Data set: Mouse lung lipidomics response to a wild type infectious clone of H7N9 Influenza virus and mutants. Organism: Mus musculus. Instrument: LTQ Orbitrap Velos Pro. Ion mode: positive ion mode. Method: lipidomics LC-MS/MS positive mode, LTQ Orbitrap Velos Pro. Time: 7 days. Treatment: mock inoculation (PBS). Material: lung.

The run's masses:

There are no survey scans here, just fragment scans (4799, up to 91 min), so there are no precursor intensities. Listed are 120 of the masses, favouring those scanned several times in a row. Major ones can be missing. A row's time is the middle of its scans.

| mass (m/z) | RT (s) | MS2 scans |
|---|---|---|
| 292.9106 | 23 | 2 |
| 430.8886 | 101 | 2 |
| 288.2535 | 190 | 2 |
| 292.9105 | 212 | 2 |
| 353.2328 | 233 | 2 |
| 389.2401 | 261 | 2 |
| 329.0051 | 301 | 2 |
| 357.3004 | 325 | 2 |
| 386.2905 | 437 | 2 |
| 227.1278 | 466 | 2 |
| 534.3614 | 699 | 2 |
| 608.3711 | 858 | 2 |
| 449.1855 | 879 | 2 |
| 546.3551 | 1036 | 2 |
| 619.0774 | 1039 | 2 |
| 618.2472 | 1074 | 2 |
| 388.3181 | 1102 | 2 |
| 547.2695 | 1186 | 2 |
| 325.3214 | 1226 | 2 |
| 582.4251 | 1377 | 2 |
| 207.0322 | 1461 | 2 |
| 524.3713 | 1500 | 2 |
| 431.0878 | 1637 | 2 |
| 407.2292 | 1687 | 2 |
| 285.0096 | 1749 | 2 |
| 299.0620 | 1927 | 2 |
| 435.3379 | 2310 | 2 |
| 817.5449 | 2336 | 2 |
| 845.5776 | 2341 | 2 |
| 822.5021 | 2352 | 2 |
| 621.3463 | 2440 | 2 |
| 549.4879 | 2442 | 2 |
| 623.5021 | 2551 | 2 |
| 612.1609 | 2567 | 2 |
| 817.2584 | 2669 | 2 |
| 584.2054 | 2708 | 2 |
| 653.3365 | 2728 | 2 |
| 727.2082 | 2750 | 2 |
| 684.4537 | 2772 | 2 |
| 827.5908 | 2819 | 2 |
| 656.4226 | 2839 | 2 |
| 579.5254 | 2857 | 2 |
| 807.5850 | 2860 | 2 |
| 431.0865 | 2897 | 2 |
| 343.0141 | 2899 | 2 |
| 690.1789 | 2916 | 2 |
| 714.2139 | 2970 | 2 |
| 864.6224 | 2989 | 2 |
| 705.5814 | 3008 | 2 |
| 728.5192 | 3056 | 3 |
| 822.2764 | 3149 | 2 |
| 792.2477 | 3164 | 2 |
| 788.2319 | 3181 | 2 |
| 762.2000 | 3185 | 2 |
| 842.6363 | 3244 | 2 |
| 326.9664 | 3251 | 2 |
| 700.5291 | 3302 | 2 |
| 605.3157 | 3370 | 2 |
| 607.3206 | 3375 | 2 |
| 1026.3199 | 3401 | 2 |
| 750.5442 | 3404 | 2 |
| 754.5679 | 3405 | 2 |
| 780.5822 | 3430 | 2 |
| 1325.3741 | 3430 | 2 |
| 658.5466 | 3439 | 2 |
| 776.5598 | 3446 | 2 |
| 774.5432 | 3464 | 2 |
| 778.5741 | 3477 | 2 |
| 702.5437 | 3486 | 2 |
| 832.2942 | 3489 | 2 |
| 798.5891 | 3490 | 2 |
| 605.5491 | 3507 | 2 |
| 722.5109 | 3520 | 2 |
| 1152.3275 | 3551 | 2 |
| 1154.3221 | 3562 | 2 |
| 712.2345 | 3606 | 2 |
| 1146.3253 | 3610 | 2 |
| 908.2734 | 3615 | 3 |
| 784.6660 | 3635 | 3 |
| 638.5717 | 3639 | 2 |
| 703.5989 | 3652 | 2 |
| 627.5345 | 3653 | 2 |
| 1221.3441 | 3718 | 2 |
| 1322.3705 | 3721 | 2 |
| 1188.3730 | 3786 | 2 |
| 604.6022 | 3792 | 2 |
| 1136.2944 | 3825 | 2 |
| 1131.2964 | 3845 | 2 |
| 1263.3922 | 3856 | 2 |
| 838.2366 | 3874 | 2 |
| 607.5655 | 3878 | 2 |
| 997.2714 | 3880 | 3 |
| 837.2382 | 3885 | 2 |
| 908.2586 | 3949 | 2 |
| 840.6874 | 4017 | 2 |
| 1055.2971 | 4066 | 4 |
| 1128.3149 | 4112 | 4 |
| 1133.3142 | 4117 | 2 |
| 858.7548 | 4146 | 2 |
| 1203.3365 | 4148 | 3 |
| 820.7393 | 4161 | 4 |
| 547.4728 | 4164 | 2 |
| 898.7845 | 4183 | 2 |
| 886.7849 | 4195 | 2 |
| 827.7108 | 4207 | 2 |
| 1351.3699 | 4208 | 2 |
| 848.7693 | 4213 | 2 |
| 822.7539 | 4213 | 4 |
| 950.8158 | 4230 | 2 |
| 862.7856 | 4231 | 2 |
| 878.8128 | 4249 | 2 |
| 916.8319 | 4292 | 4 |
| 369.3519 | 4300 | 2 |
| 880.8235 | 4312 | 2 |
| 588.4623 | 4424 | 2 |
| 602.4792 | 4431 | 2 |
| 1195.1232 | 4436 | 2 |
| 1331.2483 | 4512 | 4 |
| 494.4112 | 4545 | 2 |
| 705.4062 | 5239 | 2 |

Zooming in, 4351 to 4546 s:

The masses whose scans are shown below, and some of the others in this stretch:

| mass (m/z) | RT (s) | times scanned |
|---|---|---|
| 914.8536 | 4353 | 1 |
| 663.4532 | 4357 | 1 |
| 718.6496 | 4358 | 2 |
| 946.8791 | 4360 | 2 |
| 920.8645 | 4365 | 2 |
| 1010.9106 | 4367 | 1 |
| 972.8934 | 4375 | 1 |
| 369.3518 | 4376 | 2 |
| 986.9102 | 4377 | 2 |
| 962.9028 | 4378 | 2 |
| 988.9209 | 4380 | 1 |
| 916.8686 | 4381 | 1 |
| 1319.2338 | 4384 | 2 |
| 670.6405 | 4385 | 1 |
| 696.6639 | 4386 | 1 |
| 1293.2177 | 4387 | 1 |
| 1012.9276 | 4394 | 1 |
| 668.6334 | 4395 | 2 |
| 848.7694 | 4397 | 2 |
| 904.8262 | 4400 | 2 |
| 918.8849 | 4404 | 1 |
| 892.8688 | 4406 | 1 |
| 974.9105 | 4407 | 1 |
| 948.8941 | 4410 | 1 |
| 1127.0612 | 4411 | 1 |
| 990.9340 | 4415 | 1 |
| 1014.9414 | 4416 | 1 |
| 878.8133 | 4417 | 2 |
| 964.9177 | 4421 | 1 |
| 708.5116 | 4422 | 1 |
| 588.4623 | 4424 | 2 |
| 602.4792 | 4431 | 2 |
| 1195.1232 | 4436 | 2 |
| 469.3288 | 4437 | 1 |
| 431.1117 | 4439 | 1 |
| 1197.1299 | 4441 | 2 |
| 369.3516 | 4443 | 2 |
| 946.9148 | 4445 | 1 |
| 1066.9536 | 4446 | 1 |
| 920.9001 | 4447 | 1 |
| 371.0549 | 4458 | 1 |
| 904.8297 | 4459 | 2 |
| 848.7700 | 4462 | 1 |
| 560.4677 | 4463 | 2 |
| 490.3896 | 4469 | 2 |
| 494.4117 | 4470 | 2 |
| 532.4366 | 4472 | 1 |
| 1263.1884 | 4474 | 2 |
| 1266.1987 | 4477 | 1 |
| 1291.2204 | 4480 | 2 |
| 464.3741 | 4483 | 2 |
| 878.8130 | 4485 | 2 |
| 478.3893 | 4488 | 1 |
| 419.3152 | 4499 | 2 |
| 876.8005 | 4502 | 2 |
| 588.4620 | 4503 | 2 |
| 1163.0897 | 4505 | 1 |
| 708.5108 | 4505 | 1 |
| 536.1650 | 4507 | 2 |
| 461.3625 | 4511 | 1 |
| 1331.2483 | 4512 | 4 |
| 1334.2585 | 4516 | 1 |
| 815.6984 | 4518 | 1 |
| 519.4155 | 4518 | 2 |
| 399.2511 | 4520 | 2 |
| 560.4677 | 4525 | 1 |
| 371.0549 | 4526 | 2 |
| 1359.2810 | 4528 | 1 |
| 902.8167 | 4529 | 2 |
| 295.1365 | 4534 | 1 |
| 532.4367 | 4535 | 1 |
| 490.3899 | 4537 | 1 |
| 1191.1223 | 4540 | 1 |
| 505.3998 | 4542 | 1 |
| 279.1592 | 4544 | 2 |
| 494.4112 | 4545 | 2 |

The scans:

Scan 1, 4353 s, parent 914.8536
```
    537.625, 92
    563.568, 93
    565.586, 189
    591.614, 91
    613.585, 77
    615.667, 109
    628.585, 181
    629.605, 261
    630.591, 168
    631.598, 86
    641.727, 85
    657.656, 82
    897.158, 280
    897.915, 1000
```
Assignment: Best ion formula, uncertain: C59H112NO5+. This scan alone may not settle the call.

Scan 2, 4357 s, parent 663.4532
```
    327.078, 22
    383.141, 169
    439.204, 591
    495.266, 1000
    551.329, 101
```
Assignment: [M+H]+ of C42H63O4P; probably Tris(2,4-di-tert-butylphenyl)phosphate, CC(C)(C)c1ccc(OP(=O)(Oc2ccc(C(C)(C)C)cc2C(C)(C)C)Oc2ccc(C(C)(C)C)cc2C(C)(C)C)c(C(C)(C)C)c1 or a near isomer. Class: Organic phosphoric acids and derivatives.
Structure candidates for C42H63O4P [M+H]+, most likely first:
  43% Tris(2,4-di-tert-butylphenyl)phosphate, CC(C)(C)c1ccc(OP(=O)(Oc2ccc(C(C)(C)C)cc2C(C)(C)C)Oc2ccc(C(C)(C)C)cc2C(C)(C)C)c(C(C)(C)C)c1
  3% tris(3,5-ditert-butylphenyl) phosphate, CC(C)(C)c1cc(OP(=O)(Oc2cc(C(C)(C)C)cc(C(C)(C)C)c2)Oc2cc(C(C)(C)C)cc(C(C)(C)C)c2)cc(C(C)(C)C)c1
  54% not listed
Annotated peaks:
  383.141 = C22H24O4P+
  439.204 = C26H32O4P+
  495.266 = C30H40O4P+
  551.329 = C34H48O4P+

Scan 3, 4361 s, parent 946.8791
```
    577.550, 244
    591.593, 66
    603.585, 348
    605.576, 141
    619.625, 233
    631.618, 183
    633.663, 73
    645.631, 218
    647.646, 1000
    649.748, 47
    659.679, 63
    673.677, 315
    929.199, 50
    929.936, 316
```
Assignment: Best ion formula, uncertain: C60H116NO6+.

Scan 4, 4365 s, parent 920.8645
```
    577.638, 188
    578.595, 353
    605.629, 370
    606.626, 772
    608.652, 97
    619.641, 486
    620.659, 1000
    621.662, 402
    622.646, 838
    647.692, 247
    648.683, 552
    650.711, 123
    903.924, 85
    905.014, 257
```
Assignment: Best ion formula, uncertain: C58H114NO6+.

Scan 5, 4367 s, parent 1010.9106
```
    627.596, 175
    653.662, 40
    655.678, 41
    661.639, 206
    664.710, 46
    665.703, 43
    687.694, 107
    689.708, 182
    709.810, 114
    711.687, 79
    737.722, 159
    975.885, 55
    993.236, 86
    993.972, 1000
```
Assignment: Best ion formula, uncertain: C65H120NO6+. Much of the strong signal is not assigned to this ion.

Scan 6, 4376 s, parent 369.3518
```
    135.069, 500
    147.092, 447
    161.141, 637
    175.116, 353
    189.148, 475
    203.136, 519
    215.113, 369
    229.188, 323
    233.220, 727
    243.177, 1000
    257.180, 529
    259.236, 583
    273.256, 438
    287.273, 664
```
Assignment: The ion is C27H45+. This scan alone may not settle the call. Much of the strong signal is not assigned to this ion.

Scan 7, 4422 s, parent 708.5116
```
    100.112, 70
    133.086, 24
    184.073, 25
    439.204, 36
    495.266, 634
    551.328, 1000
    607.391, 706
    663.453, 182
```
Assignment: Mass differences fit C2H7N to 663.453. Small ions: 100.112 C6H14N+. Formula candidates: C44H71NO4P+, score 0.10.

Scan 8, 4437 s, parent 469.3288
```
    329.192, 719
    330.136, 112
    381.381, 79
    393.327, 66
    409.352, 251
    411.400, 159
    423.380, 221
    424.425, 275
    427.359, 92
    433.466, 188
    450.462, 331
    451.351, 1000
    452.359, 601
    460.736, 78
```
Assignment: Best ion formula, uncertain: C28H46NaO4+. This ion alone may not settle the call.

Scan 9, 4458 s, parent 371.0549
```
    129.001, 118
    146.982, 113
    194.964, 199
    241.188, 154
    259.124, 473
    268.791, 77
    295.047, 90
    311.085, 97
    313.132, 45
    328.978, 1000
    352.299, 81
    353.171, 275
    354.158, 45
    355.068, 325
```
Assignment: Reads as metal adduct ion. This scan alone may not settle the call.

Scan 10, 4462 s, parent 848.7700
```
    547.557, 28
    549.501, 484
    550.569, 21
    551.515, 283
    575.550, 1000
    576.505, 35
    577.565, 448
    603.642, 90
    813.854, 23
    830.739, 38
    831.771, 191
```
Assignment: Best ion formula, uncertain: C53H102NO6+.

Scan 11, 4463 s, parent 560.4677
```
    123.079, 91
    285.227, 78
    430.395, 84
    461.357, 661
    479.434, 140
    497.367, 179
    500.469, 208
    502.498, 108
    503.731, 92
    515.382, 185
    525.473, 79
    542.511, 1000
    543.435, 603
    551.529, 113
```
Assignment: Best ion formula, uncertain: C35H62NO4+.

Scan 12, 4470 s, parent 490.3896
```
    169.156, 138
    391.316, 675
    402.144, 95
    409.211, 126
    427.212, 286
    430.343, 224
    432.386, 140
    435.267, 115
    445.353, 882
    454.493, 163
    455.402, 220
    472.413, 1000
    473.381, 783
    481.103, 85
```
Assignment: Best ion formula, uncertain: C30H52NO4+. Much of the strong signal is not assigned to this ion.

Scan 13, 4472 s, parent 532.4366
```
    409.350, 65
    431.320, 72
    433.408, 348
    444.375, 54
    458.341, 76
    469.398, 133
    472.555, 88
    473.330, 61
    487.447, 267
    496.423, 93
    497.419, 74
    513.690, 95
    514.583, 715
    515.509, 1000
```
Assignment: Best ion formula, uncertain: C33H58NO4+. This scan alone may not settle the call. Much of the strong signal is not assigned to this ion.

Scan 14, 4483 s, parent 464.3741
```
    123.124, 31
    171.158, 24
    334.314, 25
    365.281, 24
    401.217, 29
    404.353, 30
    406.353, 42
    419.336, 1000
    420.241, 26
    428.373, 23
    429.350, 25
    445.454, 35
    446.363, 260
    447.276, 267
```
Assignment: Best ion formula, uncertain: C28H50NO4+. This scan alone may not settle the call.

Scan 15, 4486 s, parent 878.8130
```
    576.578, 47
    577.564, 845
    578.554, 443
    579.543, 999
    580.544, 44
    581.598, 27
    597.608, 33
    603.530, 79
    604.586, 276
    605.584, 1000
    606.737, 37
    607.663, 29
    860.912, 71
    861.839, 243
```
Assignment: The ion is C55H108NO6+.

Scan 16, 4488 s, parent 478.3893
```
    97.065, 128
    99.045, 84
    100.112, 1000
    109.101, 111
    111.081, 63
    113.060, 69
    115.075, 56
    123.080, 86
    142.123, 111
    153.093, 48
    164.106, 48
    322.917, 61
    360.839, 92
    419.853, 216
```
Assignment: Formula candidates: C29H52NO4+, score 0.81. Under C29H52NO4+: fragments: 142.123 C8H16NO+, 123.080 C8H11O+, 115.075 C6H11O2+, 113.060 C6H9O2+, 111.081 C7H11O+, 109.101 C8H13+, 100.112 C6H14N+, 99.045 C5H7O2+, 97.065 C6H9O+.

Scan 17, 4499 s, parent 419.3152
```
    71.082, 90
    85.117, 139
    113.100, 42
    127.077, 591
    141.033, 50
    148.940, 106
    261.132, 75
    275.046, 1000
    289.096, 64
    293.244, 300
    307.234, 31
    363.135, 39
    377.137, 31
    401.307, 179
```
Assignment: Best ion formula, uncertain: C26H43O4+. Much of the strong signal is not assigned to this ion.

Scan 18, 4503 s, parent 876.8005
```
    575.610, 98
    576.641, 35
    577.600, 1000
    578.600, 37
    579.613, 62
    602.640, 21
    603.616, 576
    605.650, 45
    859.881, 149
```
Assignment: Best ion formula, uncertain: C55H106NO6+. This scan alone may not settle the call.

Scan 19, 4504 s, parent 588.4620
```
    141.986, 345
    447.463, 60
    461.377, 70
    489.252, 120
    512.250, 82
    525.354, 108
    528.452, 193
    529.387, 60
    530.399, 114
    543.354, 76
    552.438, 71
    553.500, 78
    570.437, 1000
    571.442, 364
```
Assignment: Best ion formula, uncertain: C36H62NO5+.

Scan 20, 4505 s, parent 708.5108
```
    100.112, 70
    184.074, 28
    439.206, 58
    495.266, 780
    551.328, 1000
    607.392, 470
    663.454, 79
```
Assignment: Small ions: 100.112 C6H14N+. Formula candidates: C44H71NO4P+, score 0.10.

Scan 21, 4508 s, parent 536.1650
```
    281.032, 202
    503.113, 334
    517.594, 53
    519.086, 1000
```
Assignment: Reads as siloxane background ion. This scan alone may not settle the call.

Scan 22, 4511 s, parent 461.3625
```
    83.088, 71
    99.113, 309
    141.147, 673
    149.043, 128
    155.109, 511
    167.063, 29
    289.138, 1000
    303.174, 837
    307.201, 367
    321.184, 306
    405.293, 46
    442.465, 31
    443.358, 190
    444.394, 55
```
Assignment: The ion is C29H49O4+. This scan alone may not settle the call. Much of the strong signal is not assigned to this ion.

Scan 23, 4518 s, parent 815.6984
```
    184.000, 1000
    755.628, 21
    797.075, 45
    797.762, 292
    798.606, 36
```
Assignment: Best ion formula, uncertain: C47H96N2O6P+.

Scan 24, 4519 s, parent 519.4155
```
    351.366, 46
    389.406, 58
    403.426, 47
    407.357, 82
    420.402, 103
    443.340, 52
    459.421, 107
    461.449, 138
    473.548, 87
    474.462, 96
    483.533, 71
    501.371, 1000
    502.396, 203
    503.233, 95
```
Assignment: Best ion formula, uncertain: C31H55N2O4+. Much of the strong signal is not assigned to this ion.

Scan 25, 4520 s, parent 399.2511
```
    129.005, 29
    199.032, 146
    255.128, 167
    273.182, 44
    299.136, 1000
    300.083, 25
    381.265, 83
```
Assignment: The ion is C18H40O7P+. This scan alone may not settle the call. Much of the strong signal is not assigned to this ion.

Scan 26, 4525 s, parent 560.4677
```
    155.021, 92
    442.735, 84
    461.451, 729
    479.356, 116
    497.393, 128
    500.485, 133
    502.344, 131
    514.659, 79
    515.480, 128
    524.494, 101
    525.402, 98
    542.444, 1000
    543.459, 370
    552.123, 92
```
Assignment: Best ion formula, uncertain: C35H62NO4+. This scan alone may not settle the call. Much of the strong signal is not assigned to this ion.

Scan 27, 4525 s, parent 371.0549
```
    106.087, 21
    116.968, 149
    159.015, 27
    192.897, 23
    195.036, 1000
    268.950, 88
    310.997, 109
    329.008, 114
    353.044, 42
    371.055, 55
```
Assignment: Reads as metal adduct ion.

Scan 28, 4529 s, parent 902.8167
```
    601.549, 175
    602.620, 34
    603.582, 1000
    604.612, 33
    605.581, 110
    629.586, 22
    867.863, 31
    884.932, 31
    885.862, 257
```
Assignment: Best ion formula, uncertain: C57H108NO6+.

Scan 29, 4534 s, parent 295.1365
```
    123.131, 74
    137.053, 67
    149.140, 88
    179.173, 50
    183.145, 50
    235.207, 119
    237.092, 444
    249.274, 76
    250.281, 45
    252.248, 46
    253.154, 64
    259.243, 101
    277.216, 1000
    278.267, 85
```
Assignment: Reads as siloxane background ion. This scan alone may not settle the call.

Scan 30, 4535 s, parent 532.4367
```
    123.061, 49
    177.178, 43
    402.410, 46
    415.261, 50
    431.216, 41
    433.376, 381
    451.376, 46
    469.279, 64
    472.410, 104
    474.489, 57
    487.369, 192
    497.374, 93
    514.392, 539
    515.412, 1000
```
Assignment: Best ion formula, uncertain: C33H58NO4+.

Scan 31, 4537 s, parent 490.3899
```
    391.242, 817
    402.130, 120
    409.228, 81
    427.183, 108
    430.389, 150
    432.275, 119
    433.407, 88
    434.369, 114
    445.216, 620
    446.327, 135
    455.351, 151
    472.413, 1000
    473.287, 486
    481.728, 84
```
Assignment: Best ion formula, uncertain: C30H52NO4+. Much of the strong signal is not assigned to this ion.

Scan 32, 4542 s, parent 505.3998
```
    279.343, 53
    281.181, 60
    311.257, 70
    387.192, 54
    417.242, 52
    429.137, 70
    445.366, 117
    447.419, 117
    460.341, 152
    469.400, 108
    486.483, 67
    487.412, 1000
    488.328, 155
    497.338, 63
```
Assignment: The ion is C30H53N2O4+. This scan alone may not settle the call. Much of the strong signal is not assigned to this ion.

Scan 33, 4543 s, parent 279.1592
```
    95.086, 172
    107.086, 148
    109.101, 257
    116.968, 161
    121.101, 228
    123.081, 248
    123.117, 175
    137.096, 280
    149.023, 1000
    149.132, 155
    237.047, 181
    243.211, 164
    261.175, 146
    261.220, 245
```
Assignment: Likely formula C16H22O4 ([M+H]+, ion C16H23O4+). Class: Benzene and substituted derivatives.
Structure candidates for C16H22O4 [M+H]+, most likely first:
  12% Dibutyl phthalate, CCCCOC(=O)c1ccccc1C(=O)OCCCC
  88% not listed
Annotated peaks:
  95.086 = C7H11+
  107.086 = C8H11+
  109.101 = C8H13+
  121.101 = C9H13+
  123.081 = C8H11O+
  123.117 = C9H15+
  137.096 = C9H13O+
  149.023 = C8H5O3+
  149.132 = C11H17+

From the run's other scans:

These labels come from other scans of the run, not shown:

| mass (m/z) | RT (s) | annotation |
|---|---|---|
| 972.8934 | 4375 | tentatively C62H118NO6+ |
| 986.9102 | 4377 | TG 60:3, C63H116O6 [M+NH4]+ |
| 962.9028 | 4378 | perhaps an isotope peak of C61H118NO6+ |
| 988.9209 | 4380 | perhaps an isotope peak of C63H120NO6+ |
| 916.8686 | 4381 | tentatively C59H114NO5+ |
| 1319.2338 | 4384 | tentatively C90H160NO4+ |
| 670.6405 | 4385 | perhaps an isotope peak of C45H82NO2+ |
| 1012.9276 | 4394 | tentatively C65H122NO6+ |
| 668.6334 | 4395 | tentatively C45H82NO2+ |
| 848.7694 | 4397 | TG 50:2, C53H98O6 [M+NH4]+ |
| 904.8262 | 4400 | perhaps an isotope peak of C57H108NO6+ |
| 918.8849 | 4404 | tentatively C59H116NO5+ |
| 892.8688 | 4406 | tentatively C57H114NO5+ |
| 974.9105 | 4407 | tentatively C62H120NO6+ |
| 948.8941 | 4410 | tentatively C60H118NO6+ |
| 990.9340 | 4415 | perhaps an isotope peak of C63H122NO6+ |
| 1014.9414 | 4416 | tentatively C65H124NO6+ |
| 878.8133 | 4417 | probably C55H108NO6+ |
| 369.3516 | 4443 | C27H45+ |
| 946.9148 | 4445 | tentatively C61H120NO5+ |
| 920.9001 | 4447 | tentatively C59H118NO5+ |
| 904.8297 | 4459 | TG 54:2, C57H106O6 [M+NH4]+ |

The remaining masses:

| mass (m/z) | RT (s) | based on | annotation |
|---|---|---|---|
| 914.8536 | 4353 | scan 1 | tentatively C59H112NO5+ |
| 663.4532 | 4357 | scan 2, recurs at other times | likely Tris(2,4-di-tert-butylphenyl)phosphate or an isomer, C42H63O4P [M+H]+, usually a lab contaminant (perhaps background, or a peak's tail) |
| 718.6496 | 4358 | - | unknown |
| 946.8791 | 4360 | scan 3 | tentatively C60H116NO6+ |
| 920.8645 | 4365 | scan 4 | tentatively C58H114NO6+ |
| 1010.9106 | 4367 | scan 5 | tentatively C65H120NO6+ (the spectrum may be mixed) |
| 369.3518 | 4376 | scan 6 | probably C27H45+ (the spectrum may be mixed) |
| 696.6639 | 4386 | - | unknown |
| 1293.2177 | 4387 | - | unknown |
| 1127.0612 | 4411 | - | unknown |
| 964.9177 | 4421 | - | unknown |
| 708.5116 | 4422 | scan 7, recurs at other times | unknown (perhaps background, or a peak's tail) |
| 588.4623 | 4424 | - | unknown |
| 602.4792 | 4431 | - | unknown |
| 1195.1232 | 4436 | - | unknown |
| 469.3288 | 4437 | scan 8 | tentatively C28H46NaO4+ |
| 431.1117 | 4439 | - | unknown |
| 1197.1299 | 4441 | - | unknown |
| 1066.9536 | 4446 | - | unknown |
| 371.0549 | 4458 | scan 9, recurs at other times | probably a metal adduct ion (perhaps background, or a peak's tail) |
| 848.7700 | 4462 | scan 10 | tentatively C53H102NO6+ |
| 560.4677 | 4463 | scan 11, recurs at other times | tentatively C35H62NO4+ (perhaps background, or a peak's tail) |
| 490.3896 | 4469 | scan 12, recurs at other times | tentatively C30H52NO4+ (the spectrum may be mixed) (perhaps background, or a peak's tail) |
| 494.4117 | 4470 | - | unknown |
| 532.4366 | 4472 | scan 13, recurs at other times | tentatively C33H58NO4+ (the spectrum may be mixed) (perhaps background, or a peak's tail) |
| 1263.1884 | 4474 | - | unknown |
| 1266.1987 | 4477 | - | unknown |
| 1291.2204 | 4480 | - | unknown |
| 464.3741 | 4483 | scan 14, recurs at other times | tentatively C28H50NO4+ (perhaps background, or a peak's tail) |
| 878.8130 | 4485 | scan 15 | probably C55H108NO6+ |
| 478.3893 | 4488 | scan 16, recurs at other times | unknown (perhaps background, or a peak's tail) |
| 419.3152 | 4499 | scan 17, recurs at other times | tentatively C26H43O4+ (the spectrum may be mixed) (perhaps background, or a peak's tail) |
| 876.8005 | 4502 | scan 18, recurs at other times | tentatively C55H106NO6+ (perhaps background, or a peak's tail) |
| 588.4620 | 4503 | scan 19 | tentatively C36H62NO5+ |
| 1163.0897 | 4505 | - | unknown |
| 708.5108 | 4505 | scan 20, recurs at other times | unknown (perhaps background, or a peak's tail) |
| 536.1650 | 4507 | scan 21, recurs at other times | probably a siloxane background ion (perhaps background, or a peak's tail) |
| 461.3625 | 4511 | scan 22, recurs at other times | probably C29H49O4+ (the spectrum may be mixed) (perhaps background, or a peak's tail) |
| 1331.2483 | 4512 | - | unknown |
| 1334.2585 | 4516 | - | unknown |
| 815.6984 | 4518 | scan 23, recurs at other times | tentatively C47H96N2O6P+ (perhaps background, or a peak's tail) |
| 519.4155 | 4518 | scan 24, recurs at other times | tentatively C31H55N2O4+ (the spectrum may be mixed) (perhaps background, or a peak's tail) |
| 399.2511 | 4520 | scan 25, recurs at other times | probably C18H40O7P+ (the spectrum may be mixed) (perhaps background, or a peak's tail) |
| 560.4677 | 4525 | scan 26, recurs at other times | tentatively C35H62NO4+ (the spectrum may be mixed) (perhaps background, or a peak's tail) |
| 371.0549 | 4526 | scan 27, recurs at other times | probably a metal adduct ion (perhaps background, or a peak's tail) |
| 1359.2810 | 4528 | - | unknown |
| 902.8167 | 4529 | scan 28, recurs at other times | tentatively C57H108NO6+ (perhaps background, or a peak's tail) |
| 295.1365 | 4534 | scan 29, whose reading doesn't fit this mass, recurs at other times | unknown (perhaps background, or a peak's tail) |
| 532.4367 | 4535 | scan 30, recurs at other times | tentatively C33H58NO4+ (perhaps background, or a peak's tail) |
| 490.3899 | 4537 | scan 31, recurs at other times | tentatively C30H52NO4+ (the spectrum may be mixed) (perhaps background, or a peak's tail) |
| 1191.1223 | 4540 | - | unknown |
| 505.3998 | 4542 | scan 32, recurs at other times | probably C30H53N2O4+ (the spectrum may be mixed) (perhaps background, or a peak's tail) |
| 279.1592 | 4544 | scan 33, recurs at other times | probably C16H22O4 [M+H]+ (perhaps background, or a peak's tail) |
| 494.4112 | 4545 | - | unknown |